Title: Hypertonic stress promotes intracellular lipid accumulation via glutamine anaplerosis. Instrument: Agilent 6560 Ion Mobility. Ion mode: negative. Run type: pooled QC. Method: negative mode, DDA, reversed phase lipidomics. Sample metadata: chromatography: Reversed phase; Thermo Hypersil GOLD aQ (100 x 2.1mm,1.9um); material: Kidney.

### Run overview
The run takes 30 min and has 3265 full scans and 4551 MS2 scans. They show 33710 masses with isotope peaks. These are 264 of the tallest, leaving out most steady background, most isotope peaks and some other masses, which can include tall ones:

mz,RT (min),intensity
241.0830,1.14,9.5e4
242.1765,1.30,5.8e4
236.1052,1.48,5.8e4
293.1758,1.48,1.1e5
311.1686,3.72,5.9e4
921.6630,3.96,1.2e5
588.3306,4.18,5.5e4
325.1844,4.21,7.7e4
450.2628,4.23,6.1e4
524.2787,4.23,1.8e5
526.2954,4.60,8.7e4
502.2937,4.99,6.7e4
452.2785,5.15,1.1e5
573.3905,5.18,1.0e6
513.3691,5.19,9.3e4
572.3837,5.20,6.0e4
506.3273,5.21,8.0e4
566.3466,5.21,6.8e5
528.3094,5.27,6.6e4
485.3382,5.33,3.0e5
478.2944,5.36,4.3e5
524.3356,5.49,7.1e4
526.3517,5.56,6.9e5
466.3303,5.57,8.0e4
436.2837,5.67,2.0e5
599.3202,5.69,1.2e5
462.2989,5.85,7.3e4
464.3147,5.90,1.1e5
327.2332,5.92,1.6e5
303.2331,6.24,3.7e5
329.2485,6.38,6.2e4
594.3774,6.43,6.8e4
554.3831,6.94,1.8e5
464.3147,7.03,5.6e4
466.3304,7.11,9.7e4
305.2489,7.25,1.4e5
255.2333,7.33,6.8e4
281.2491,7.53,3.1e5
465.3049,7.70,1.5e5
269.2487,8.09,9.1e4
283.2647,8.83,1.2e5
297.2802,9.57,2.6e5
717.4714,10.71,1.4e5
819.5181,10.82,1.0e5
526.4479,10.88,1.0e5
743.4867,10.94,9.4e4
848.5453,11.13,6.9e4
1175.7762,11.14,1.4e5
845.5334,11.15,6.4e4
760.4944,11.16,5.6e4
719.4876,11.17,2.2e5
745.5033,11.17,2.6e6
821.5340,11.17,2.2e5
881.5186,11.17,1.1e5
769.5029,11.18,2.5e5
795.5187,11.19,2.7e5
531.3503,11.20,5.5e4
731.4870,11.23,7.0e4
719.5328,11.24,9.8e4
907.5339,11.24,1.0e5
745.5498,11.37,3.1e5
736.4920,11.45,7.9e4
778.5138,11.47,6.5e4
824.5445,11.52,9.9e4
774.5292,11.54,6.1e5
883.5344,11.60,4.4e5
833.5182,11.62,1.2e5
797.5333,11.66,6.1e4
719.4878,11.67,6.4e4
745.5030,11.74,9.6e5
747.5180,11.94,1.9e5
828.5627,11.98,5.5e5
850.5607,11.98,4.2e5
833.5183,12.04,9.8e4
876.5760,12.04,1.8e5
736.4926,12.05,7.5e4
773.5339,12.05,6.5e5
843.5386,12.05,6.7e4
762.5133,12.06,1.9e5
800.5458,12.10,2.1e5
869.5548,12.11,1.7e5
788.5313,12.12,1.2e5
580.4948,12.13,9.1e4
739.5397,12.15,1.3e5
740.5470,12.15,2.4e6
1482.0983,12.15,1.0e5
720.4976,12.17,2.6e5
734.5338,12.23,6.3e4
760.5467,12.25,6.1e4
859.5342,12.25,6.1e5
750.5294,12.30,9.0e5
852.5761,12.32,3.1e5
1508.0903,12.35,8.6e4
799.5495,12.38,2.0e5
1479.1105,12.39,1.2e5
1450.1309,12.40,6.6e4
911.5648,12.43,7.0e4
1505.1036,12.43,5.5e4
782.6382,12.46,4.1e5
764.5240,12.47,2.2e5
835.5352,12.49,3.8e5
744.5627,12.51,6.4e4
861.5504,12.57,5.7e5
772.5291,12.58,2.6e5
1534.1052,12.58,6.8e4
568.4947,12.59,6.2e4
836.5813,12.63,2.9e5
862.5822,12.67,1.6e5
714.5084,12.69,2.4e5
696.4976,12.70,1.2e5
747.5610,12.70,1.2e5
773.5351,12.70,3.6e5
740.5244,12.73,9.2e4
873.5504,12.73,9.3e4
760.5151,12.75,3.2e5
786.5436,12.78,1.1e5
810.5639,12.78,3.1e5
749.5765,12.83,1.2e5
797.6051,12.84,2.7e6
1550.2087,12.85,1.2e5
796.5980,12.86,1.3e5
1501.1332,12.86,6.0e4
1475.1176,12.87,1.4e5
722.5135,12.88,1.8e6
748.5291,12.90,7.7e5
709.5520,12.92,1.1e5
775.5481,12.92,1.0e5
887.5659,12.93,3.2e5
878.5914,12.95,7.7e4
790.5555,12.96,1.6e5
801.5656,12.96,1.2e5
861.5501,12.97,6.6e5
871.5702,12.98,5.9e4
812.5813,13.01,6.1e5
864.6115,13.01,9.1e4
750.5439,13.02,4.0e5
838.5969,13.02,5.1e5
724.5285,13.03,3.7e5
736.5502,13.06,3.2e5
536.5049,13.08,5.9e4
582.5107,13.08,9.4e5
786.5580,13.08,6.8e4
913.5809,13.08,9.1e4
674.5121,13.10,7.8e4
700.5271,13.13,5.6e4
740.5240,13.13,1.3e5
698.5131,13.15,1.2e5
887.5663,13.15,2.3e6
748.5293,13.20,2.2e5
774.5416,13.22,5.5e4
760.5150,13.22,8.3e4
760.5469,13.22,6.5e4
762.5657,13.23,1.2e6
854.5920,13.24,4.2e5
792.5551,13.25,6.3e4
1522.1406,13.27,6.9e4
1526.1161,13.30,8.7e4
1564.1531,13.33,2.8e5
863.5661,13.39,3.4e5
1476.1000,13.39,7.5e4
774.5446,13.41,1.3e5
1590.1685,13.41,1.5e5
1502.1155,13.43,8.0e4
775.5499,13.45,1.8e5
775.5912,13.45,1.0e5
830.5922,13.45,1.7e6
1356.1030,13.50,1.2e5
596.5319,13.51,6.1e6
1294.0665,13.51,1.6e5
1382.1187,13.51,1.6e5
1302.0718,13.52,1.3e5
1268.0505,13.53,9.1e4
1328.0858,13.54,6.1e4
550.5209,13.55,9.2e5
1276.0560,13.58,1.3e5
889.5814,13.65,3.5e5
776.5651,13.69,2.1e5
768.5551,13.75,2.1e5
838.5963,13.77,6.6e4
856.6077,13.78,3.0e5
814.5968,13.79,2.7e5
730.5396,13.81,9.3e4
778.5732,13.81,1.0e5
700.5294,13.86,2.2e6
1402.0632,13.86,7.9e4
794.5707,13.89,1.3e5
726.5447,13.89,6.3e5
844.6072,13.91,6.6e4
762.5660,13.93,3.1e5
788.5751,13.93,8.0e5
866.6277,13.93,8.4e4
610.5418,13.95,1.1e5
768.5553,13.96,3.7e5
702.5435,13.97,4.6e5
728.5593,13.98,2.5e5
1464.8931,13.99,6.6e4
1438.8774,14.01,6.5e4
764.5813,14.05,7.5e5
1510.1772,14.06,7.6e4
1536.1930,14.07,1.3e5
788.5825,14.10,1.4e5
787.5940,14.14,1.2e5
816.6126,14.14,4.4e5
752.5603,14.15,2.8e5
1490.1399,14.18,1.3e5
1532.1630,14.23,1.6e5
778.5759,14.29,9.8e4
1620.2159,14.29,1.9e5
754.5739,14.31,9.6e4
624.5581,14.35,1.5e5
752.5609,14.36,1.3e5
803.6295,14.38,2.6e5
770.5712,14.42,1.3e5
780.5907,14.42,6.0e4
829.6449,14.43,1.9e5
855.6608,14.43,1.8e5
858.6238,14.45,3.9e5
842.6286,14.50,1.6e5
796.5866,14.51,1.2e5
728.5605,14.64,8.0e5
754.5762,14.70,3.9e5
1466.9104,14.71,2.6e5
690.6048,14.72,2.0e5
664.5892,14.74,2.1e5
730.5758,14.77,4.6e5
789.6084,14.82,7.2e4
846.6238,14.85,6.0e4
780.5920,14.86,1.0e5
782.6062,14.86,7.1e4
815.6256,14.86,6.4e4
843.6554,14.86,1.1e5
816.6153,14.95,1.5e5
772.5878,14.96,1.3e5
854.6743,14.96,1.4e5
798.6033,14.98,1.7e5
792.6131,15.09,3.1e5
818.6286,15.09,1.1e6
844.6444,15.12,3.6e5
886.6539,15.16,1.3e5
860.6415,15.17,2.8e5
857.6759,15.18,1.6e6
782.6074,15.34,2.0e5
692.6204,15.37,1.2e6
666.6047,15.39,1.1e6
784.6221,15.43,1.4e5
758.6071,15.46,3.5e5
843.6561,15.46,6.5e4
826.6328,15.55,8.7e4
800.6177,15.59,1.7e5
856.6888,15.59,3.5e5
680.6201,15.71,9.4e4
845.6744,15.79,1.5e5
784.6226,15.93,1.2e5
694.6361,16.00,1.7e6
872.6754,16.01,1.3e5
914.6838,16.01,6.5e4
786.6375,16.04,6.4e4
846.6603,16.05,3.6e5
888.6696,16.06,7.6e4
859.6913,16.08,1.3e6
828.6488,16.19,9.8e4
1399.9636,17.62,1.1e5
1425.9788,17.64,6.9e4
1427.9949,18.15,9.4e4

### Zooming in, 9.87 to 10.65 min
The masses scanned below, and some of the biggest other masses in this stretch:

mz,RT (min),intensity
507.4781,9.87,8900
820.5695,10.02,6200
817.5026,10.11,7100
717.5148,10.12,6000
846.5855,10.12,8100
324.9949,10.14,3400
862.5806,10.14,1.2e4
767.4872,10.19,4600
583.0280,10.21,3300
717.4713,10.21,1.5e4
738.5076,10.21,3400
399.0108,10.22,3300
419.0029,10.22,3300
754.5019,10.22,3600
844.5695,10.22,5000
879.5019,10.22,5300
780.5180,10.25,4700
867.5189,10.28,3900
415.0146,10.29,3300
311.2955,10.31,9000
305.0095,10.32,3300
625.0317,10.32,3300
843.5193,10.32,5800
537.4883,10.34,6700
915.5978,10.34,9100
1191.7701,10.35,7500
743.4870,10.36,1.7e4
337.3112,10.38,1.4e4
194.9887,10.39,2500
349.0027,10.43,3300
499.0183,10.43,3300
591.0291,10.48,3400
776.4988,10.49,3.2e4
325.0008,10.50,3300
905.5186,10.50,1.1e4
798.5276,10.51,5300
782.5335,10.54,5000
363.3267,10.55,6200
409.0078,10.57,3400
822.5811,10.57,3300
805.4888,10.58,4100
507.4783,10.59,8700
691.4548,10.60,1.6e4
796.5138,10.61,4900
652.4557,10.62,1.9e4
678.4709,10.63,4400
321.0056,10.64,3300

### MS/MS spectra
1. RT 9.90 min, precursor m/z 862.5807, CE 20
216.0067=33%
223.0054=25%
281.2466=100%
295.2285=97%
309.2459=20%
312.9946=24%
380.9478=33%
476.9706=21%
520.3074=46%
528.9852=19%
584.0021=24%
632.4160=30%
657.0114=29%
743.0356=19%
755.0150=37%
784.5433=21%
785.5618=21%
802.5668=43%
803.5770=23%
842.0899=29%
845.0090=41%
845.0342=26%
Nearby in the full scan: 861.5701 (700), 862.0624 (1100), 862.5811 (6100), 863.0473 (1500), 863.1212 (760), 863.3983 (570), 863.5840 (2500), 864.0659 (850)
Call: Tentative composition C45H85NO12P-.

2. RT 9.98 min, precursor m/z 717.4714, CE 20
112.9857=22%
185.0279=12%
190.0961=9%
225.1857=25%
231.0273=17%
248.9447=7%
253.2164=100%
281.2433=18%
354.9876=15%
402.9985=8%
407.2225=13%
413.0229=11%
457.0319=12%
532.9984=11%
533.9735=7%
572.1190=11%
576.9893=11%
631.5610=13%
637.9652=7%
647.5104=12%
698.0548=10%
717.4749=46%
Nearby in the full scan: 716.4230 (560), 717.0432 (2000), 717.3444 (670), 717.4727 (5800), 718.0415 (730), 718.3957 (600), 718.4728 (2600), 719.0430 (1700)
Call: Tentative composition C38H70O10P-.

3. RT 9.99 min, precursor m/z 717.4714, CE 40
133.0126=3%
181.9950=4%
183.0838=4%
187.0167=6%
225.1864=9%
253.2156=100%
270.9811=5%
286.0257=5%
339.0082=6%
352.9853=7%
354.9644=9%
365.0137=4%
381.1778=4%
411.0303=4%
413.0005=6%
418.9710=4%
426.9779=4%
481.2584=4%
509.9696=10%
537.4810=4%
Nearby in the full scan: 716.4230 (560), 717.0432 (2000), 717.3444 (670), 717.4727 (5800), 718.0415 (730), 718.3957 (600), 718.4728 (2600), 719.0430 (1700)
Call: Ion C38H70O10P-, likely [M-H]- of C38H71O10P; structure open. Estimated probability 0.92. Class: Glycerophospholipids.
Assigned peaks: m/z 187.0167 C7H8O4P-; m/z 253.2156 C16H29O2-

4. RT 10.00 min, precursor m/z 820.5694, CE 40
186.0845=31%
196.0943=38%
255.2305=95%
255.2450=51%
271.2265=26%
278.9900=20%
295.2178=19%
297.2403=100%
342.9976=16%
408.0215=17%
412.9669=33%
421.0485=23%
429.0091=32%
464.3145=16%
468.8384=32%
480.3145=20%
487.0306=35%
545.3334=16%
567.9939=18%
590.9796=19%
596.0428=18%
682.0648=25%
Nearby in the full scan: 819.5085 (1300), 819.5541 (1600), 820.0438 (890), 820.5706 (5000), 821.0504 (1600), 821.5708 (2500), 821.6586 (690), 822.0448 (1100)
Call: Tentative composition C43H83NO11P-.

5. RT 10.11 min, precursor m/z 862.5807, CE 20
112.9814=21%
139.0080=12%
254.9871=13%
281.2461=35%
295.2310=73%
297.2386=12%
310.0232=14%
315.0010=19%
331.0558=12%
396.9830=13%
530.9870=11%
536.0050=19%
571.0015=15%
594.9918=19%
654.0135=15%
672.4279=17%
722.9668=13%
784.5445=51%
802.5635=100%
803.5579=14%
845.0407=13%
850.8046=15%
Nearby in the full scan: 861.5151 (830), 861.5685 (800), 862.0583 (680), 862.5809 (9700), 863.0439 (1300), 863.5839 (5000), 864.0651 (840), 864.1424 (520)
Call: Tentative composition C45H85NO12P-.

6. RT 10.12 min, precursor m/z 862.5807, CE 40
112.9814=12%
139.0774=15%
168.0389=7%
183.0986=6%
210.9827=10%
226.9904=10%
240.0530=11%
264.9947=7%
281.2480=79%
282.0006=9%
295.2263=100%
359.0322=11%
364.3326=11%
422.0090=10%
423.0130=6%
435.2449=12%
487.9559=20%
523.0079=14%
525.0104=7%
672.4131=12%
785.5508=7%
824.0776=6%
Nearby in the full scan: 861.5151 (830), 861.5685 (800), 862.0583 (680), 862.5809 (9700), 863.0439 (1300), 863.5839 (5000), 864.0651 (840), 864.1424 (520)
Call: A weak lead: PC 36:2;O2, C44H84NO10P, [M+HCOO]-. Estimated probability 0.58.
Assigned peaks: m/z 281.2480 C18H33O2-; m/z 282.0006 C7H9NO9P-; m/z 295.2263 C18H31O3-; m/z 785.5508 C40H82O12P- (loss of C5H3N)

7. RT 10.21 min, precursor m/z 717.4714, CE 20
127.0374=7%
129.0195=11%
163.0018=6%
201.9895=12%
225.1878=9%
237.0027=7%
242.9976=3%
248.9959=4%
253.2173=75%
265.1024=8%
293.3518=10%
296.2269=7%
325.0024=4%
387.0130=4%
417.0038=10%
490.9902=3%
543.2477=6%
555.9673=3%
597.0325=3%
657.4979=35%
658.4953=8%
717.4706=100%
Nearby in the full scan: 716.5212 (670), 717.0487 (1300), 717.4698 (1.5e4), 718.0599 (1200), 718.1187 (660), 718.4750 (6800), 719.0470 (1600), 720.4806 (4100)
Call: Ion C38H70O10P-, likely [M-H]- of C38H71O10P; structure open. Estimated probability 0.83. Class: Glycerophospholipids.
Assigned peaks: m/z 129.0195 C5H5O4-; m/z 248.9959 C11H6O5P-; m/z 253.2173 C16H29O2-; m/z 265.1024 C21H13-; m/z 717.4706 precursor

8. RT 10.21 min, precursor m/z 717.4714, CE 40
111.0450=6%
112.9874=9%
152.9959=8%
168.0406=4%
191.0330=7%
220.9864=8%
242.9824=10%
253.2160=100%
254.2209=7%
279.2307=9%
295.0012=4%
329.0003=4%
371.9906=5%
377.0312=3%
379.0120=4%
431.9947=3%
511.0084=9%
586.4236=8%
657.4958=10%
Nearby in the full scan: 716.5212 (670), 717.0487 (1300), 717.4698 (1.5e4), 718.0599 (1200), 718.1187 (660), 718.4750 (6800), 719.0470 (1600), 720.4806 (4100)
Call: Level 3: PG 16:1_16:1 | C38H71O10P | [M-H]-. Double-bond positions are not determined.
Assigned peaks: m/z 111.0450 C6H7O2-; m/z 112.9874 C4HO4-; m/z 152.9959 C3H6O5P-; m/z 191.0330 C3H12O7P-; m/z 253.2160 C16H29O2-

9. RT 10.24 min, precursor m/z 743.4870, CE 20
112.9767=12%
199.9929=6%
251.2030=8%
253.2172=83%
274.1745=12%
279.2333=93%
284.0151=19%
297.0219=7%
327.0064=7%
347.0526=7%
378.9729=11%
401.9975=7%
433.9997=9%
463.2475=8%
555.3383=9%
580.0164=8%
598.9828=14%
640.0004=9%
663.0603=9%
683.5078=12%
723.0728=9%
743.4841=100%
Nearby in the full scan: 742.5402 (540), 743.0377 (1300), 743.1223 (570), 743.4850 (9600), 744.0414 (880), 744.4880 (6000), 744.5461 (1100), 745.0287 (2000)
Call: The ion is C40H72O10P-.

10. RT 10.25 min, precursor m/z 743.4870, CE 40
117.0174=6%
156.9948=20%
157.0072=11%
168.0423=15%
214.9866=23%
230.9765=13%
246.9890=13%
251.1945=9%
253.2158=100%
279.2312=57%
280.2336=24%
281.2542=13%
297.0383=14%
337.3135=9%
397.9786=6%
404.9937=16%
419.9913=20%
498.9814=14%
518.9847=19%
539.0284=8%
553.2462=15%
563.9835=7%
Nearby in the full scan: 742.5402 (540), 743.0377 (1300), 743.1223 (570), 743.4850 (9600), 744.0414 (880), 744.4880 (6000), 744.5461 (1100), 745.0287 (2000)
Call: Ion C40H72O10P-, likely [M-H]- of C40H73O10P; structure open.

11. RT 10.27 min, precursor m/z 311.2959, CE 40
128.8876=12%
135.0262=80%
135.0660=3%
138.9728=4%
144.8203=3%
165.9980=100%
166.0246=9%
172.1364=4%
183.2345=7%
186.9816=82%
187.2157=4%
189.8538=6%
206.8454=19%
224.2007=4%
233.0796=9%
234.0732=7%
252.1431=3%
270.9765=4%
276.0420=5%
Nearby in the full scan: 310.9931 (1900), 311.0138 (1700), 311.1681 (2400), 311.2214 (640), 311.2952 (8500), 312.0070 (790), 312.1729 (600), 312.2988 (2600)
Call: Tentative composition C20H39O2-. Much of the strong signal is not assigned to this ion.

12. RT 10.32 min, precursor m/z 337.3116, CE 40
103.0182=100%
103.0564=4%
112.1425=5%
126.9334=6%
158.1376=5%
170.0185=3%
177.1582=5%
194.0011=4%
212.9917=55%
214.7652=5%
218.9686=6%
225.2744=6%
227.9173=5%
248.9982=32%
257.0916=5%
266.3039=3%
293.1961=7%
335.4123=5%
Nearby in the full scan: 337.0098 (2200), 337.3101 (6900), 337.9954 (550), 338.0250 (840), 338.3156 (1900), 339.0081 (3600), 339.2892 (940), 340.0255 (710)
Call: Tentative composition C22H41O2-.

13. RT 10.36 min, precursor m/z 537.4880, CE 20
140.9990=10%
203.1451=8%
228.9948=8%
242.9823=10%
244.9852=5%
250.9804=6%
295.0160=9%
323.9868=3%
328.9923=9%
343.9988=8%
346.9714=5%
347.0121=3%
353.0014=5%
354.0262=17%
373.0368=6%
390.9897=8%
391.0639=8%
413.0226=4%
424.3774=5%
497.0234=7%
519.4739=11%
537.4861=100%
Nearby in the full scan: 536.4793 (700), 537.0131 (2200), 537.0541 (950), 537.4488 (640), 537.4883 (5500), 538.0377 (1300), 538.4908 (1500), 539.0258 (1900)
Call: Tentative composition C34H65O4-. This scan alone may not settle the call. The spectrum may be mixed.

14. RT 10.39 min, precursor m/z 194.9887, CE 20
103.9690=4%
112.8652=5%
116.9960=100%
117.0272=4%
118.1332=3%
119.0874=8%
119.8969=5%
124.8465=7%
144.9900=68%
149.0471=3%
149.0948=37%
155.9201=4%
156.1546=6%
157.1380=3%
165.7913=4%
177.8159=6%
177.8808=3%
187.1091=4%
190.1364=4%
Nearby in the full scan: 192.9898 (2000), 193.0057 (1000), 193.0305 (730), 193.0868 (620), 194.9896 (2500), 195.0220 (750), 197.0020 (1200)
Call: Tentative composition C4HF6O2-. Much of the strong signal is not assigned to this ion.

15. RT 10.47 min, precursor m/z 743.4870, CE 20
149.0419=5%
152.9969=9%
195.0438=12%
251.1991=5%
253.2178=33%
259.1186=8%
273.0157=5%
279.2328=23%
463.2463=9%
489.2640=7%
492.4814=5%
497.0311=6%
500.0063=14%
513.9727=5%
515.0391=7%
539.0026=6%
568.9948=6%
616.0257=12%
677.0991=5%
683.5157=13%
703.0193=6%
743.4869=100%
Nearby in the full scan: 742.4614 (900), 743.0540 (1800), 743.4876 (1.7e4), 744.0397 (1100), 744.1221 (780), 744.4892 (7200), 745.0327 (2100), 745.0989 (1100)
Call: [M-H]- of PG 16:1_18:2, C40H73O10P (rule-based lipid annotation).
Assigned peaks: m/z 195.0438 C13H7O2-; m/z 259.1186 C12H19O6-; m/z 273.0157 C10H10O7P-; m/z 279.2328 C18H31O2-; m/z 463.2463 C22H40O8P-; m/z 743.4869 precursor

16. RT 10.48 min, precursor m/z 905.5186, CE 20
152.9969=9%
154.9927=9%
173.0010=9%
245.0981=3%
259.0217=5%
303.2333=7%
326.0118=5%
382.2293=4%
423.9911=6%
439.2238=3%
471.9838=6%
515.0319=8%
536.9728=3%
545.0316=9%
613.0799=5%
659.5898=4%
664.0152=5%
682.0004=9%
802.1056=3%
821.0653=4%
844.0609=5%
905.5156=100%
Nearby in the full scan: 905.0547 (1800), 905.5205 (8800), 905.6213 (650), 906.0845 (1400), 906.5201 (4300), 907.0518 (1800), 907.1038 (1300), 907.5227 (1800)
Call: Tentative composition C49H78O13P-.

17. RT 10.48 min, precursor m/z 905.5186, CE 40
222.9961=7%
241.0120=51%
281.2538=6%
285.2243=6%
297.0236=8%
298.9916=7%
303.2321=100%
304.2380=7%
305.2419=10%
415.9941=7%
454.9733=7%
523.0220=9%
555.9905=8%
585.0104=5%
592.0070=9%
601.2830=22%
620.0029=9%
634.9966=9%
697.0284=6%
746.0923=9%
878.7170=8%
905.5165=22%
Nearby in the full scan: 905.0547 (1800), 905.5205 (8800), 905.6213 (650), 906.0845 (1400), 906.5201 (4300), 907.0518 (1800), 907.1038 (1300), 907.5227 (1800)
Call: Fragments are those of a phosphatidylinositol. Mass fits PI 20:4_20:4, C49H79O13P, as [M-H]-. Double-bond positions are not determined.
Assigned peaks: m/z 241.0120 C6H10O8P-; m/z 297.0236 C12H9O9-; m/z 303.2321 C20H31O2-; m/z 905.5165 precursor

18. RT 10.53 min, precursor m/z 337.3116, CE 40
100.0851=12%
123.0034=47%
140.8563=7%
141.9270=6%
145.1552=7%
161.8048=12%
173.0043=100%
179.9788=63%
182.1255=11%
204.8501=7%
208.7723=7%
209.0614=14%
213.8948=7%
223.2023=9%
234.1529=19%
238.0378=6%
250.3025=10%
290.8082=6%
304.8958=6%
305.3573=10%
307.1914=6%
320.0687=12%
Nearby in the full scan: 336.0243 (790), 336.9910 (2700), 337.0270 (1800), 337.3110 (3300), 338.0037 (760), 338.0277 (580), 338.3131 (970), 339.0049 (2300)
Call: Tentative composition C22H41O2-. Much of the strong signal is not assigned to this ion. The spectrum may be mixed.

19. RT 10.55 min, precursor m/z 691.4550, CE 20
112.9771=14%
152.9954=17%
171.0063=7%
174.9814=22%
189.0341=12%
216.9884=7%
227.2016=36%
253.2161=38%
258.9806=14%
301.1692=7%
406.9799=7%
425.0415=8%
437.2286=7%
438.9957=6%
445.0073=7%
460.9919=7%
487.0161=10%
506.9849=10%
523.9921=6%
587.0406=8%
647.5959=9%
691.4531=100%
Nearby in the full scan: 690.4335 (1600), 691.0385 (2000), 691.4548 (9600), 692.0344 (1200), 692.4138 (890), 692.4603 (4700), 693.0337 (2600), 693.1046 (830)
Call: phosphatidylglycerol (or its isomer BMP); PG 14:0_16:1; C36H69O10P; [M-H]-.
Assigned peaks: m/z 152.9954 C3H6O5P-; m/z 171.0063 C3H8O6P-; m/z 227.2016 C14H27O2-; m/z 253.2161 C16H29O2-; m/z 437.2286 C20H38O8P-; m/z 691.4531 precursor

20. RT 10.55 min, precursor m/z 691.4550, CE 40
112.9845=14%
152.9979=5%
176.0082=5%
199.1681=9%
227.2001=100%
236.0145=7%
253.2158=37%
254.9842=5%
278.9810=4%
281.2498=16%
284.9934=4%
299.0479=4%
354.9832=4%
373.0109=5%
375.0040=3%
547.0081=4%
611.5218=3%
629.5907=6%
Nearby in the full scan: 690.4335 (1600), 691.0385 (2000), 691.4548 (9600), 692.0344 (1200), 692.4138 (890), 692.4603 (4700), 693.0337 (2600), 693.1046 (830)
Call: Ion C36H68O10P-, likely [M+HCOO]- of C35H67O8P; structure open. Estimated probability 0.72.
Assigned peaks: m/z 227.2001 C14H27O2-; m/z 253.2158 C16H29O2-

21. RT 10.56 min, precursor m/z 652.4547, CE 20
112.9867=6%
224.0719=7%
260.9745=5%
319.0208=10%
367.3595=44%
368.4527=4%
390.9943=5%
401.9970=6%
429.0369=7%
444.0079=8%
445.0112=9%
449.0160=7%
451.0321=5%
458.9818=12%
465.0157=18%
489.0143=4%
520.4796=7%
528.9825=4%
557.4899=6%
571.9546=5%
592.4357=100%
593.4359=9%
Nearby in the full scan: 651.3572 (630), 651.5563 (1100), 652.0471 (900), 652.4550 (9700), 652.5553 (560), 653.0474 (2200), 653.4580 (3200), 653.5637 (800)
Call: Tentative composition C33H67NO9P-. This scan alone may not settle the call.

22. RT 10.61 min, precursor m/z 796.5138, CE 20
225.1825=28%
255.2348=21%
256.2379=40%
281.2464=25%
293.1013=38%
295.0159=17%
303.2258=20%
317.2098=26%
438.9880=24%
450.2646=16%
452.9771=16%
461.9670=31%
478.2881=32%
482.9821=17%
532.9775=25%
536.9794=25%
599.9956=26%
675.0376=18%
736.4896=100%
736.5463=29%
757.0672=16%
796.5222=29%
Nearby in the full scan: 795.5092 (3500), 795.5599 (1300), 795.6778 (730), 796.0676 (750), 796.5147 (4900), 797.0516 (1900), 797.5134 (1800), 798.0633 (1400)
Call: Tentative composition C43H75NO10P-.

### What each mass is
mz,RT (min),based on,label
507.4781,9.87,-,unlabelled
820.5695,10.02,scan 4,tentatively C43H83NO11P-
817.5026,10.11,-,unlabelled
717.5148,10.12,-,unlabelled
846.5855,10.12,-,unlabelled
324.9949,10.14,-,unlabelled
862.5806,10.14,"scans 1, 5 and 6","tentatively PC 36:2;O2, C44H84NO10P [M+HCOO]-"
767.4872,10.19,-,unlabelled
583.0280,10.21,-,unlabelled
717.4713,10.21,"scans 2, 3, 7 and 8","PG 16:1_16:1 or its isomer BMP, C38H71O10P [M-H]-"
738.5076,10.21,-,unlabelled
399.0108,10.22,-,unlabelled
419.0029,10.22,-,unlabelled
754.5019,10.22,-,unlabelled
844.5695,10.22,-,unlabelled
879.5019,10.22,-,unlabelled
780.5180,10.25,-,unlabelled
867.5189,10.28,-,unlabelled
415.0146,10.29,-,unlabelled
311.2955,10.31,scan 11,tentatively C20H39O2- (the spectrum may be mixed)
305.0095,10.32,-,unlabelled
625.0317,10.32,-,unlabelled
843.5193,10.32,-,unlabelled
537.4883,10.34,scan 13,tentatively C34H65O4- (the spectrum may be mixed)
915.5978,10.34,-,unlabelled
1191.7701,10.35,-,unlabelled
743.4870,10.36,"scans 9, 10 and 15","PG 16:1_18:2 or its isomer BMP, C40H73O10P [M-H]-"
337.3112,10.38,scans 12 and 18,tentatively C22H41O2-
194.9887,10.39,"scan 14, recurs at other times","tentatively C4HF6O2- (the spectrum may be mixed) (perhaps background, or a peak's tail)"
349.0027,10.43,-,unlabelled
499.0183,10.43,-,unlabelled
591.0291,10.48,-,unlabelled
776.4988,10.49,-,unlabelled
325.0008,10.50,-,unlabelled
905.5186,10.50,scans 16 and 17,"PI 20:4_20:4, C49H79O13P [M-H]-"
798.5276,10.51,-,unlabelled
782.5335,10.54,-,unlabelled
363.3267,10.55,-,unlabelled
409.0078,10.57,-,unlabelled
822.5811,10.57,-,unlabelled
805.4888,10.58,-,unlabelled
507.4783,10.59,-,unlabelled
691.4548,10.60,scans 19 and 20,"PG 14:0_16:1 or its isomer BMP, C36H69O10P [M-H]-"
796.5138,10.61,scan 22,tentatively C43H75NO10P-
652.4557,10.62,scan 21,tentatively C33H67NO9P-
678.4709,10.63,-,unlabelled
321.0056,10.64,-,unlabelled